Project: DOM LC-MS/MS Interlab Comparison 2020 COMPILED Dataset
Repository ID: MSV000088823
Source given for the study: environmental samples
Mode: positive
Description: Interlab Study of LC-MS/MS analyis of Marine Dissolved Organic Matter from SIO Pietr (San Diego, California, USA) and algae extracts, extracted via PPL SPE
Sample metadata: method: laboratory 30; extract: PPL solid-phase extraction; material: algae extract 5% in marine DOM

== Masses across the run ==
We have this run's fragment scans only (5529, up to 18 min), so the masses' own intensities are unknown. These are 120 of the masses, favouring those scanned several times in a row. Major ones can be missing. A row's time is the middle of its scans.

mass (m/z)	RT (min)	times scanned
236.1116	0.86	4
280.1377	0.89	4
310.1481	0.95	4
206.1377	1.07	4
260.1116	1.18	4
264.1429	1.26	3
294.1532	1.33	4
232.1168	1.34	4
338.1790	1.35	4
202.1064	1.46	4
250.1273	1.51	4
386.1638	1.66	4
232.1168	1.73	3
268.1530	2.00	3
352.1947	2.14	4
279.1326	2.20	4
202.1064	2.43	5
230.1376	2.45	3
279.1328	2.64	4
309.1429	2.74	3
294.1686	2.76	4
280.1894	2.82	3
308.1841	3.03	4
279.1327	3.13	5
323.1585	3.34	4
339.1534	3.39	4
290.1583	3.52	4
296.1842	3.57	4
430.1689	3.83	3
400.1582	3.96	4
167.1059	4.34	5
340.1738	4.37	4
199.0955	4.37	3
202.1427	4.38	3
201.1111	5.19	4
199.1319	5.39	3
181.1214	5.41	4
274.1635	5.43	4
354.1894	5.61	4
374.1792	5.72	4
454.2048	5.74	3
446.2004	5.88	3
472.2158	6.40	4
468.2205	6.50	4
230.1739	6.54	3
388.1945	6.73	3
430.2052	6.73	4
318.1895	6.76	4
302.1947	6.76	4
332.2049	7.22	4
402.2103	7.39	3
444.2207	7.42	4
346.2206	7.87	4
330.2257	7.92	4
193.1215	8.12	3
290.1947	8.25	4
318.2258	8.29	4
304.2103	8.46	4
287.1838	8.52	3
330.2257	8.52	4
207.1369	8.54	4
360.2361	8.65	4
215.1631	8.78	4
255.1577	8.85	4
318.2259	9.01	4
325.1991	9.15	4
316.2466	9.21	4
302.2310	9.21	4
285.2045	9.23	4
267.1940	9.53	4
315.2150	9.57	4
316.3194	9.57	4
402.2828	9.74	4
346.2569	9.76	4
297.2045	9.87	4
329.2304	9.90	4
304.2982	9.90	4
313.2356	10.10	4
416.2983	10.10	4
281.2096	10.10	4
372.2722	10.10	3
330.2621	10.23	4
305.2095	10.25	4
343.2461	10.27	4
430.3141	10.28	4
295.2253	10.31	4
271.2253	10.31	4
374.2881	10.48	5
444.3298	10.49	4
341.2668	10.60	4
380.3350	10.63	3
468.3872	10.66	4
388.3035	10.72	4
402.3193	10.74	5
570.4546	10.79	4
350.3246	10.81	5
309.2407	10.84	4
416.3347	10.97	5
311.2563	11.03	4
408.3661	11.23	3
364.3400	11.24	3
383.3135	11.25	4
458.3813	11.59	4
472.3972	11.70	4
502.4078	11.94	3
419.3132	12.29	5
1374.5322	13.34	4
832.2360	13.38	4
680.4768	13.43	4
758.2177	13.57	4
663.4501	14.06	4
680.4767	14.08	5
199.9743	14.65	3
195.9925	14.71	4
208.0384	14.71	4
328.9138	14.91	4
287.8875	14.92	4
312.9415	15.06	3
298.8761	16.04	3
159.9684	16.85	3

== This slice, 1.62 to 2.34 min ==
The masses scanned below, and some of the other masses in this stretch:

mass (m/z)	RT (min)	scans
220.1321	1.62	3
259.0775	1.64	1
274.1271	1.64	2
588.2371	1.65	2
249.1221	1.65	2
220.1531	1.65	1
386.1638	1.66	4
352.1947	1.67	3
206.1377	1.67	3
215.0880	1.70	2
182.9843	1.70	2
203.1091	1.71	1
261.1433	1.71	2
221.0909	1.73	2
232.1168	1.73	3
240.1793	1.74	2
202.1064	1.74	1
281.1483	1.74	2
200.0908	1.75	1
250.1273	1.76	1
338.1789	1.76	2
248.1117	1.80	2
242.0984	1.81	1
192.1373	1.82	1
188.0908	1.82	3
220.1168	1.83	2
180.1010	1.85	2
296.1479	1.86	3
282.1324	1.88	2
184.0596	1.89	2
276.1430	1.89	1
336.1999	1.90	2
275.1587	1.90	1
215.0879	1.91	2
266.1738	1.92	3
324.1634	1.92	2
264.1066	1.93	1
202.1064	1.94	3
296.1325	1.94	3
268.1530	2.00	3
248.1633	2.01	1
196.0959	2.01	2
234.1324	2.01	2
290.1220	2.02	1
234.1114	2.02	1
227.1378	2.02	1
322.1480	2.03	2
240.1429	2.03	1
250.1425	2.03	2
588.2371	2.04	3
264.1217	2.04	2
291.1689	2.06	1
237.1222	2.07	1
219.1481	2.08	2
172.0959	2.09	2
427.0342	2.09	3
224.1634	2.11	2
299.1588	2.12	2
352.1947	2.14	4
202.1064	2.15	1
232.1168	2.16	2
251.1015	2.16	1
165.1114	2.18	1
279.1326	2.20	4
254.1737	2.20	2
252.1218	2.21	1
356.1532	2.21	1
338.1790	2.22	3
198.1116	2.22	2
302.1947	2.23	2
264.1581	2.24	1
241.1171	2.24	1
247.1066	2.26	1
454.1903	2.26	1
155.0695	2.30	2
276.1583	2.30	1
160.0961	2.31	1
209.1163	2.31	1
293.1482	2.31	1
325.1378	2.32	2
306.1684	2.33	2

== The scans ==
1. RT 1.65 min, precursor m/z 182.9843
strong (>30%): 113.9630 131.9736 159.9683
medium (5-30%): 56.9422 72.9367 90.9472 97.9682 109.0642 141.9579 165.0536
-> Reads as inorganic or metal-containing ion.

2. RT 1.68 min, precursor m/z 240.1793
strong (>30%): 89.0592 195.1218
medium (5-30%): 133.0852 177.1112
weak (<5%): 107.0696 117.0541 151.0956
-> [M+NH4]+ of C10H22O5, probably 3,6,9,12-Tetraoxatetradecan-1-ol, CCOCCOCCOCCOCCO. Class: Organooxygen compounds.
Possible structures for C10H22O5 [M+NH4]+ (probability): 3,6,9,12-Tetraoxatetradecan-1-ol, CCOCCOCCOCCOCCO: 0.72; something else: 0.28
Annotated peaks: 89.0592 C4H9O2+; 107.0696 C4H11O3+ (piece *OCCOCCO); 151.0956 C6H15O4+ (piece *OCCOCCOCCO); 177.1112 C8H17O4+; 195.1218 C8H19O5+ (loss of C2H7N)

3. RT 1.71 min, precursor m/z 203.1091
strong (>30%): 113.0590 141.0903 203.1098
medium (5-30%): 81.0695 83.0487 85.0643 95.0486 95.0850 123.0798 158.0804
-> Ion C10H19O2S+, likely [M]+ of C10H19O2S; structure open.
Annotated peaks: 81.0695 C6H9+; 83.0487 C5H7O+; 85.0643 C5H9O+; 95.0486 C6H7O+; 95.0850 C7H11+; 113.0590 C6H9O2+ (loss of C4H10S); 123.0798 C8H11O+; 141.0903 C8H13O2+ (loss of C2H6S); 203.1098 C10H19O2S+ (precursor)

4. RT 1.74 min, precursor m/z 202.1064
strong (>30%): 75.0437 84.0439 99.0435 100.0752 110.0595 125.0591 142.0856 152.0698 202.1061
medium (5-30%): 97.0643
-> Ion formula C9H16NO4+; adduct and structure open.
Annotated peaks: 75.0437 C3H7O2+; 84.0439 C4H6NO+; 97.0643 C6H9O+; 99.0435 C5H7O2+; 100.0752 C5H10NO+; 110.0595 C6H8NO+ (loss of C3H8O3); 125.0591 C7H9O2+ (loss of C2H7NO2); 142.0856 C7H12NO2+ (loss of C2H4O2); 152.0698 C8H10NO2+; 202.1061 C9H16NO4+ (precursor)

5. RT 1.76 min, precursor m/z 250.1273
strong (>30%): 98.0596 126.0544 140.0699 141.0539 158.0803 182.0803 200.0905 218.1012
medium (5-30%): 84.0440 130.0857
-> Ion C10H20NO6+, likely [M+H]+ of C10H19NO6; structure open. Class: Organooxygen compounds.
Annotated peaks: 84.0440 C4H6NO+; 98.0596 C5H8NO+; 126.0544 C6H8NO2+; 130.0857 C6H12NO2+; 140.0699 C7H10NO2+; 141.0539 C7H9O3+; 158.0803 C7H12NO3+ (loss of C3H8O3); 182.0803 C9H12NO3+; 200.0905 C9H14NO4+; 218.1012 C9H16NO5+ (loss of CH4O)

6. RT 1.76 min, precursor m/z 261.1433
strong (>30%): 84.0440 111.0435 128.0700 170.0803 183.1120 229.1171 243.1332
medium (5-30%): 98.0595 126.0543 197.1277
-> Ion formula C11H21N2O5+; adduct and structure open.
Annotated peaks: 84.0440 C4H6NO+; 98.0595 C5H8NO+; 111.0435 C6H7O2+; 126.0543 C6H8NO2+; 128.0700 C6H10NO2+; 170.0803 C8H12NO3+ (loss of C3H9NO2); 183.1120 C9H15N2O2+ (loss of C2H6O3); 197.1277 C10H17N2O2+ (loss of CH2O2 + H2O); 229.1171 C10H17N2O4+ (loss of CH4O); 243.1332 C11H19N2O4+ (loss of H2O)

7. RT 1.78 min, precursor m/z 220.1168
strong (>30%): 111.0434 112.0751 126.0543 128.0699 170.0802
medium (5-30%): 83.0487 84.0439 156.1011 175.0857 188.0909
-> Ion C9H18NO5+, likely [M+H]+ of C9H17NO5; structure open. Class: Organooxygen compounds.
Annotated peaks: 83.0487 C5H7O+; 84.0439 C4H6NO+; 111.0434 C6H7O2+; 112.0751 C6H10NO+; 126.0543 C6H8NO2+; 128.0699 C6H10NO2+ (loss of C3H8O3); 156.1011 C8H14NO2+ (loss of CH2O2 + H2O); 170.0802 C8H12NO3+; 188.0909 C8H14NO4+ (loss of CH4O)

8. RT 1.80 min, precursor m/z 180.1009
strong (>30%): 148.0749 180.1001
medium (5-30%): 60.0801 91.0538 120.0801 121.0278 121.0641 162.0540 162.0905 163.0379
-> Ion C10H14NO2+, likely [M+H]+ of C10H13NO2; structure open.
Annotated peaks: 60.0801 C3H10N+; 91.0538 C7H7+ (loss of C3H7NO2); 120.0801 C8H10N+ (loss of C2H4O2); 121.0278 C7H5O2+ (loss of C3H9N); 121.0641 C8H9O+ (loss of C2H5NO); 148.0749 C9H10NO+ (loss of CH4O); 162.0905 C10H12NO+ (loss of H2O); 180.1001 C10H14NO2+ (precursor)

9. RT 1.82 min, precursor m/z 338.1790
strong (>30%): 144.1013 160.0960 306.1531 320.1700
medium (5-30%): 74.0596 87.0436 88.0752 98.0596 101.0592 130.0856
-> Ion formula C14H28NO8+; adduct and structure open. Class: Organooxygen compounds.
Annotated peaks: 74.0596 C3H8NO+; 87.0436 C4H7O2+; 88.0752 C4H10NO+; 98.0596 C5H8NO+; 101.0592 C5H9O2+; 130.0856 C6H12NO2+; 144.1013 C7H14NO2+; 160.0960 C7H14NO3+; 306.1531 C13H24NO7+ (loss of CH4O)

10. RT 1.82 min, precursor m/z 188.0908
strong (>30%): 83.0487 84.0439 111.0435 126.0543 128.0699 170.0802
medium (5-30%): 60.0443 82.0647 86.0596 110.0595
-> Ion formula C8H14NO4+; adduct and structure open. Class: Organooxygen compounds. May be an in-source fragment.
Annotated peaks: 60.0443 C2H6NO+; 82.0647 C5H8N+; 83.0487 C5H7O+; 84.0439 C4H6NO+; 86.0596 C4H8NO+; 110.0595 C6H8NO+ (loss of C2H6O3); 111.0435 C6H7O2+ (loss of C2H7NO2); 126.0543 C6H8NO2+ (loss of C2H6O2); 128.0699 C6H10NO2+ (loss of C2H4O2); 170.0802 C8H12NO3+ (loss of H2O)

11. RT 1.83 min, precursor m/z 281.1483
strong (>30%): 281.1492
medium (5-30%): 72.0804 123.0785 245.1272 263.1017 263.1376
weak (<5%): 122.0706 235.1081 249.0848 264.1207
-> Ion formula C14H21N2O4+; adduct and structure open.
Annotated peaks: 72.0804 C4H10N+; 245.1272 C14H17N2O2+ (loss of 2 H2O); 263.1376 C14H19N2O3+ (loss of H2O); 264.1207 C14H18NO4+ (loss of NH3); 281.1492 C14H21N2O4+ (precursor)

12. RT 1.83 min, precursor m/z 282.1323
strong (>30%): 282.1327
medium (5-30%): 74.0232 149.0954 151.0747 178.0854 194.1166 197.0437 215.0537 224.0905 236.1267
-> Ion C14H20NO5+, likely [M+H]+ of C14H19NO5; structure open.
Possible structures for C14H19NO5 [M+H]+ (probability): CC(=O)C=CC=C(C)C1CNC(C(=O)O)C1CC(=O)O (in silico): 0.22; something else: 0.78
Annotated peaks: 74.0232 C2H4NO2+; 149.0954 C10H13O+; 151.0747 C9H11O2+; 178.0854 C10H12NO2+; 194.1166 C11H16NO2+ (loss of C3H4O3); 197.0437 C9H9O5+ (loss of C5H11N); 224.0905 C11H14NO4+ (loss of C3H6O); 236.1267 C13H18NO3+ (loss of CH2O2); 282.1327 C14H20NO5+ (precursor)

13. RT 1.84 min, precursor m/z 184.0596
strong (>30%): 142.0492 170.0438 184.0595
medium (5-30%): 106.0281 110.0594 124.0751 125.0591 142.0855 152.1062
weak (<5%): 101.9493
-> Ion C8H10NO4+, likely [M+H]+ of C8H9NO4; structure open. Class: Pyridines and derivatives.
Possible structures for C8H9NO4 [M+H]+ (probability): methyl 5-(dihydroxymethyl)pyridine-2-carboxylate, COC(=O)c1ccc(C(O)O)cn1: 0.12; something else: 0.88
Annotated peaks: 106.0281 C6H4NO+ (loss of C2H6O3); 110.0594 C6H8NO+ (loss of C2H2O3); 125.0591 C7H9O2+ (loss of CHNO2); 142.0492 C6H8NO3+ (loss of C2H2O); 170.0438 C7H8NO4+ (loss of CH2); 184.0595 C8H10NO4+ (precursor)

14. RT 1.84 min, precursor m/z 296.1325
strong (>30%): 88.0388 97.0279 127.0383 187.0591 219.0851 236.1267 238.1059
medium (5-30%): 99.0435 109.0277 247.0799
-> Ion formula C11H22NO8+; adduct and structure open.
Annotated peaks: 97.0279 C5H5O2+; 99.0435 C5H7O2+; 109.0277 C6H5O2+; 127.0383 C6H7O3+; 187.0591 C8H11O5+; 219.0851 C9H15O6+ (loss of C2H7NO2); 247.0799 C10H15O7+

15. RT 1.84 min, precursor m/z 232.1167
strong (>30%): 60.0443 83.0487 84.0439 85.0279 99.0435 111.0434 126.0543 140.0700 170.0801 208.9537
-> Appears at about the same time as scan 5, and together they fit one molecule, C10H19NO6, as [M+H]+ there and [M+H-H2O]+ here. So this ion is probably C10H18NO5+.
Annotated peaks: 60.0443 C2H6NO+; 83.0487 C5H7O+; 84.0439 C4H6NO+; 85.0279 C4H5O2+; 99.0435 C5H7O2+; 111.0434 C6H7O2+; 126.0543 C6H8NO2+; 140.0700 C7H10NO2+ (loss of C3H8O3); 170.0801 C8H12NO3+ (loss of C2H6O2)

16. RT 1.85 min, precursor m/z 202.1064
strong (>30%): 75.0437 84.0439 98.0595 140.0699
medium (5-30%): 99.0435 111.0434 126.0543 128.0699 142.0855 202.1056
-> Ion formula C9H16NO4+; adduct and structure open.
Annotated peaks: 75.0437 C3H7O2+; 84.0439 C4H6NO+; 98.0595 C5H8NO+; 99.0435 C5H7O2+; 111.0434 C6H7O2+ (loss of C3H9NO2); 126.0543 C6H8NO2+ (loss of C3H8O2); 128.0699 C6H10NO2+ (loss of C3H6O2); 140.0699 C7H10NO2+ (loss of C2H6O2); 142.0855 C7H12NO2+ (loss of C2H4O2); 202.1056 C9H16NO4+ (precursor)

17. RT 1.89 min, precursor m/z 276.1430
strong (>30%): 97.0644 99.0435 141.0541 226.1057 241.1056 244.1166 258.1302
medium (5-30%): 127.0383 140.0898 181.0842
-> Tentative composition C12H22NO6+.
Annotated peaks: 97.0644 C6H9O+; 99.0435 C5H7O2+; 127.0383 C6H7O3+; 141.0541 C7H9O3+; 181.0842 C10H13O3+; 226.1057 C11H16NO4+; 241.1056 C12H17O5+ (loss of H2O + NH3); 244.1166 C11H18NO5+ (loss of CH4O)

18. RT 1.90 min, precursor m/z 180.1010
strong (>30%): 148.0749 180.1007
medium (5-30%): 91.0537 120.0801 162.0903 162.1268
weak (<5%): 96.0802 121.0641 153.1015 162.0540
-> Ion formula C10H14NO2+; adduct and structure open.
Annotated peaks: 91.0537 C7H7+ (loss of C3H7NO2); 96.0802 C6H10N+ (loss of C4H4O2); 120.0801 C8H10N+ (loss of C2H4O2); 121.0641 C8H9O+ (loss of C2H5NO); 148.0749 C9H10NO+ (loss of CH4O); 162.0903 C10H12NO+ (loss of H2O); 180.1007 C10H14NO2+ (precursor)

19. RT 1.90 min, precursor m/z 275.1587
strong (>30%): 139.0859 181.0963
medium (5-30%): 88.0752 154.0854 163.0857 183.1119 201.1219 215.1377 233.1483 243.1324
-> Ion formula C12H23N2O5+; adduct and structure open.
Annotated peaks: 88.0752 C4H10NO+; 139.0859 C7H11N2O+; 154.0854 C8H12NO2+; 163.0857 C9H11N2O+; 181.0963 C9H13N2O2+; 183.1119 C9H15N2O2+ (loss of C3H8O3); 201.1219 C9H17N2O3+ (loss of C3H6O2); 215.1377 C10H19N2O3+ (loss of C2H4O2); 233.1483 C10H21N2O4+ (loss of C2H2O); 243.1324 C11H19N2O4+ (loss of CH4O)

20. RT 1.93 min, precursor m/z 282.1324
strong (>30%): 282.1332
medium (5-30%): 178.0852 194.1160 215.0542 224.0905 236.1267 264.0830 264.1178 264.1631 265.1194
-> Ion C14H20NO5+, likely [M+H]+ of C14H19NO5; structure open.
Annotated peaks: 178.0852 C10H12NO2+; 194.1160 C11H16NO2+ (loss of C3H4O3); 224.0905 C11H14NO4+ (loss of C3H6O); 236.1267 C13H18NO3+ (loss of CH2O2); 282.1332 C14H20NO5+ (precursor)

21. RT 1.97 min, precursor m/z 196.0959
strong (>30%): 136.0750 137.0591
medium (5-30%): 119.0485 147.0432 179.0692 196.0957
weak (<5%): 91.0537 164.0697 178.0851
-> [M+H]+, C10H13NO3, COC(=O)C(N)Cc1ccc(O)cc1, Tyrosine methyl ester [level 2] Isomers are not excluded. Compound class: Organic acids and derivatives / Carboxylic acids and derivatives.
Annotated peaks: 91.0537 C7H7+ benzyl/tropylium; 119.0485 C8H7O+ (loss of C2H7NO2); 136.0750 C8H10NO+ tyrosine immonium; 137.0591 C8H9O2+ (loss of C2H5NO); 147.0432 C9H7O2+; 179.0692 C10H11O3+ (loss of NH3); 196.0957 C10H14NO3+ (precursor)

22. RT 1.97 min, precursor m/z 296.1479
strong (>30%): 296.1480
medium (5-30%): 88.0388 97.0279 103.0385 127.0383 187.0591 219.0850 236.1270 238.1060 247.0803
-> Ion formula C15H22NO5+; adduct and structure open.
Annotated peaks: 88.0388 C3H6NO2+; 97.0279 C5H5O2+; 103.0385 C4H7O3+; 127.0383 C6H7O3+; 187.0591 C8H11O5+; 236.1270 C13H18NO3+ (loss of C2H4O2); 238.1060 C12H16NO4+ (loss of C3H6O); 296.1480 C15H22NO5+ (precursor)

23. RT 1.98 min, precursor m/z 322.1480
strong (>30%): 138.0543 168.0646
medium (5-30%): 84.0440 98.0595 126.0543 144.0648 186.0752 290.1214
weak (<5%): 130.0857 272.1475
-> Ion C13H24NO8+, likely [M+H]+ of C13H23NO8; structure open. Class: Organooxygen compounds.
Annotated peaks: 84.0440 C4H6NO+; 98.0595 C5H8NO+; 126.0543 C6H8NO2+; 130.0857 C6H12NO2+; 138.0543 C7H8NO2+; 144.0648 C6H10NO3+; 168.0646 C8H10NO3+; 186.0752 C8H12NO4+; 290.1214 C12H20NO7+ (loss of CH4O)

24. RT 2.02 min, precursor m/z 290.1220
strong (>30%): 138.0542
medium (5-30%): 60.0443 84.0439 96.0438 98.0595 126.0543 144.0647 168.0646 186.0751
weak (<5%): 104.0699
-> Ion formula C12H20NO7+; adduct and structure open. Class: Organooxygen compounds.
Annotated peaks: 60.0443 C2H6NO+; 84.0439 C4H6NO+; 96.0438 C5H6NO+; 98.0595 C5H8NO+; 104.0699 C4H10NO2+; 126.0543 C6H8NO2+; 138.0542 C7H8NO2+; 144.0647 C6H10NO3+; 168.0646 C8H10NO3+; 186.0751 C8H12NO4+

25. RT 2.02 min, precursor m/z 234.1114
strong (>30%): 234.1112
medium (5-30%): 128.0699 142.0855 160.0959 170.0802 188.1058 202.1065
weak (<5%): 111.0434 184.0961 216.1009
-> Ion formula C13H16NO3+; adduct and structure open.
Annotated peaks: 111.0434 C6H7O2+; 128.0699 C6H10NO2+; 142.0855 C7H12NO2+ (loss of C6H4O); 170.0802 C8H12NO3+ (loss of C5H4); 184.0961 C9H14NO3+ (loss of C4H2); 188.1058 C12H14NO+ (loss of CH2O2); 216.1009 C13H14NO2+ (loss of H2O); 234.1112 C13H16NO3+ (precursor)

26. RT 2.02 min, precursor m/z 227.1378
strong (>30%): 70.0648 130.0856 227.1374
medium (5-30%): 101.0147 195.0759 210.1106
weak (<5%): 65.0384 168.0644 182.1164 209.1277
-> Ion C11H19N2O3+, likely [M+H]+ of C11H18N2O3; structure open. Class: Carboxylic acids and derivatives.
Annotated peaks: 70.0648 C4H8N+; 130.0856 C6H12NO2+ (loss of C5H7NO); 182.1164 C10H16NO2+ (loss of CH3NO); 210.1106 C11H16NO3+ (loss of NH3); 227.1374 C11H19N2O3+ (precursor)

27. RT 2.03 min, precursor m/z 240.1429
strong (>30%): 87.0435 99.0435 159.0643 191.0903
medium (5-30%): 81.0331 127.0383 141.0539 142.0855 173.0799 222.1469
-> Ion C9H22NO6+, likely [M+NH4]+ of C9H18O6; structure open.
Annotated peaks: 81.0331 C5H5O+; 87.0435 C4H7O2+; 99.0435 C5H7O2+; 127.0383 C6H7O3+; 141.0539 C7H9O3+; 159.0643 C7H11O4+; 173.0799 C8H13O4+; 191.0903 C8H15O5+

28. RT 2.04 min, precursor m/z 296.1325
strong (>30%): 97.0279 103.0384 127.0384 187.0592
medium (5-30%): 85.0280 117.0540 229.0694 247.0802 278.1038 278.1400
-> Ion C11H22NO8+, likely [M+NH4]+ of C11H18O8; structure open.
Annotated peaks: 85.0280 C4H5O2+; 97.0279 C5H5O2+; 103.0384 C4H7O3+; 117.0540 C5H9O3+; 127.0384 C6H7O3+; 187.0592 C8H11O5+; 229.0694 C10H13O6+; 247.0802 C10H15O7+

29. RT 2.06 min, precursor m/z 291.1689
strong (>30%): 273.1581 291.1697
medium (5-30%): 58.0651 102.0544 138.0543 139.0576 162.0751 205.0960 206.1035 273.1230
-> Ion C16H23N2O3+, likely [M+H]+ of C16H22N2O3; structure open.
Annotated peaks: 58.0651 C3H8N+; 102.0544 C4H8NO2+; 138.0543 C7H8NO2+; 205.0960 C11H13N2O2+ (loss of C5H10O); 273.1581 C16H21N2O2+ (loss of H2O); 291.1697 C16H23N2O3+ (precursor)

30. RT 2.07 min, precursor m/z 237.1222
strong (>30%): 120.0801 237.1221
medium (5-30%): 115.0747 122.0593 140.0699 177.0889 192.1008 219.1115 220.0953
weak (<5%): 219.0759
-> Ion C12H17N2O3+, likely [M+H]+ of C12H16N2O3; structure open.
Annotated peaks: 115.0747 C6H11O2+; 120.0801 C8H10N+; 122.0593 C7H8NO+; 140.0699 C7H10NO2+ (loss of C5H7NO); 192.1008 C11H14NO2+ (loss of CH3NO); 219.1115 C12H15N2O2+ (loss of H2O); 220.0953 C12H14NO3+ (loss of NH3); 237.1221 C12H17N2O3+ (precursor)

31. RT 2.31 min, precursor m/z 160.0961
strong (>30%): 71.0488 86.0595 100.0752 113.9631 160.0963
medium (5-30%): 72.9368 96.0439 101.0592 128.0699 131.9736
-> Ion C7H14NO3+, likely [M+H]+ of C7H13NO3; structure open.
Annotated peaks: 71.0488 C4H7O+ (loss of C3H7NO2); 86.0595 C4H8NO+ (loss of C3H6O2); 96.0439 C5H6NO+; 100.0752 C5H10NO+ (loss of C2H4O2); 101.0592 C5H9O2+ (loss of C2H5NO); 128.0699 C6H10NO2+ (loss of CH4O); 160.0963 C7H14NO3+ (precursor)

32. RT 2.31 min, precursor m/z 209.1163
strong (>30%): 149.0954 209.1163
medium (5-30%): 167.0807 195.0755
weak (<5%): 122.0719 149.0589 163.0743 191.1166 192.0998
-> Ion C12H17O3+, likely [M+H]+ of C12H16O3; structure open.
Annotated peaks: 149.0954 C10H13O+ (loss of C2H4O2); 209.1163 C12H17O3+ (precursor)

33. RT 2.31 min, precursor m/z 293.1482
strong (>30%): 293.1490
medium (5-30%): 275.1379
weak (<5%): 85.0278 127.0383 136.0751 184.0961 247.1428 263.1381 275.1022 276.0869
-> Ion C15H21N2O4+, likely [M+H]+ of C15H20N2O4; structure open.
Annotated peaks: 85.0278 C4H5O2+; 127.0383 C6H7O3+; 136.0751 C8H10NO+; 184.0961 C9H14NO3+; 247.1428 C14H19N2O2+ (loss of CH2O2); 263.1381 C14H19N2O3+ (loss of CH2O); 275.1379 C15H19N2O3+ (loss of H2O); 293.1490 C15H21N2O4+ (precursor)

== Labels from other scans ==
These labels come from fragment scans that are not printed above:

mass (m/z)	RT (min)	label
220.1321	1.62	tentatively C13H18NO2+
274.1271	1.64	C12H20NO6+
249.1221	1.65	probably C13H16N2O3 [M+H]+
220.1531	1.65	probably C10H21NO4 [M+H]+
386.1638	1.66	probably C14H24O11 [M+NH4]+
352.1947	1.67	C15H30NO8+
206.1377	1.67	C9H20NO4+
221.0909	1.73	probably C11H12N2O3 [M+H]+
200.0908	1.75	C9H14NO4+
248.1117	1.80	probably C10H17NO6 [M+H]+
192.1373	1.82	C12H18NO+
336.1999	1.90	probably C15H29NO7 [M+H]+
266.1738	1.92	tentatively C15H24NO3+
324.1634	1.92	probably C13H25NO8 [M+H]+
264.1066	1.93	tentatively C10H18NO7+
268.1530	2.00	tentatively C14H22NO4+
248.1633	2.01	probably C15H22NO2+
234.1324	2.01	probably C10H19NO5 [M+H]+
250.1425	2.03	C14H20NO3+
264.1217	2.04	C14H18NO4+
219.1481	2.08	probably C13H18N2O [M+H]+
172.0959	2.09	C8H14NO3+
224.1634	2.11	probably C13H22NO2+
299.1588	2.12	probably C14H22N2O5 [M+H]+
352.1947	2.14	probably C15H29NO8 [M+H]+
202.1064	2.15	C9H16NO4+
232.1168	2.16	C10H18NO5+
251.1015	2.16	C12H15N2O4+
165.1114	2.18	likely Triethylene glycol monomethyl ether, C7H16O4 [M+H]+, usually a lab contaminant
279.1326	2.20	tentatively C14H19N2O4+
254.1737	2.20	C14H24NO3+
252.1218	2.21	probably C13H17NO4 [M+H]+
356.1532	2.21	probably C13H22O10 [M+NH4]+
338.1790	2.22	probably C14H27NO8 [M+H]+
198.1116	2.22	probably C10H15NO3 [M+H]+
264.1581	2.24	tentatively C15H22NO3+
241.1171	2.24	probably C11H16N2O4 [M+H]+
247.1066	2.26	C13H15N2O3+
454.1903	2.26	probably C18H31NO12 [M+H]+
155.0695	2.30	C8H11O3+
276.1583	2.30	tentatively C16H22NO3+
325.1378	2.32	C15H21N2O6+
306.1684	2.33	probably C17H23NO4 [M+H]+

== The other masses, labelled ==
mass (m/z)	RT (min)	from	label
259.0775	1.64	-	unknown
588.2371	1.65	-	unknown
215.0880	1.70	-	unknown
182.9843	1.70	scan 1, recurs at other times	probably an inorganic or metal-containing ion (perhaps background, or a peak's tail)
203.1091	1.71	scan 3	probably C10H19O2S [M]+
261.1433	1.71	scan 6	C11H21N2O5+
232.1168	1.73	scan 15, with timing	probably [M+H-H2O]+ of the molecule that gives 250.1273 (C10H19NO6)
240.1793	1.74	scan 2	likely 3,6,9,12-Tetraoxatetradecan-1-ol, C10H22O5 [M+NH4]+, usually a lab contaminant
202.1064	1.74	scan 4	C9H16NO4+
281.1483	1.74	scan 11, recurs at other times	C14H21N2O4+ (perhaps background, or a peak's tail)
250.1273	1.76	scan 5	probably C10H19NO6 [M+H]+
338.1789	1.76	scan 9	C14H28NO8+
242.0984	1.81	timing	probably [M+Na]+ of the molecule that gives 220.1168 (C9H17NO5)
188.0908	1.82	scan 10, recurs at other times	C8H14NO4+ (perhaps background, or a peak's tail)
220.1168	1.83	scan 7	probably C9H17NO5 [M+H]+
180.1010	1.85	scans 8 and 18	probably C10H13NO2 [M+H]+
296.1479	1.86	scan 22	C15H22NO5+
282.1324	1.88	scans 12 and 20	probably C14H19NO5 [M+H]+
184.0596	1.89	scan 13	probably C8H9NO4 [M+H]+
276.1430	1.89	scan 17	tentatively C12H22NO6+
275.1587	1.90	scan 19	C12H23N2O5+
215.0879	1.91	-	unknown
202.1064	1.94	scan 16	C9H16NO4+
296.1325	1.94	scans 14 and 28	probably C11H18O8 [M+NH4]+
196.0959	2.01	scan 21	putatively Tyrosine methyl ester, C10H13NO3 [M+H]+
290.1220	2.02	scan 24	C12H20NO7+
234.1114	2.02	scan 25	C13H16NO3+
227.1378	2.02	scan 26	probably C11H18N2O3 [M+H]+
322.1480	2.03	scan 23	probably C13H23NO8 [M+H]+
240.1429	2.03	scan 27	probably C9H18O6 [M+NH4]+
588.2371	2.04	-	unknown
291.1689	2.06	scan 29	probably C16H22N2O3 [M+H]+
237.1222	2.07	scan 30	probably C12H16N2O3 [M+H]+
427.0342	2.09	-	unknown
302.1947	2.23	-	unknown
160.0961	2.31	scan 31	probably C7H13NO3 [M+H]+
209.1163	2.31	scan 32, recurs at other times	probably C12H16O3 [M+H]+ (perhaps background, or a peak's tail)
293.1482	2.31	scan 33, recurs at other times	probably C15H20N2O4 [M+H]+ (perhaps background, or a peak's tail)

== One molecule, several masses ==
- At 1.76 min, 2 masses probably come from one molecule, C10H19NO6: 250.1273 [M+H]+ and 232.1168 [M+H-H2O]+.
- At 1.83 min, 2 masses probably come from one molecule, C9H17NO5: 220.1168 [M+H]+ and 242.0984 [M+Na]+.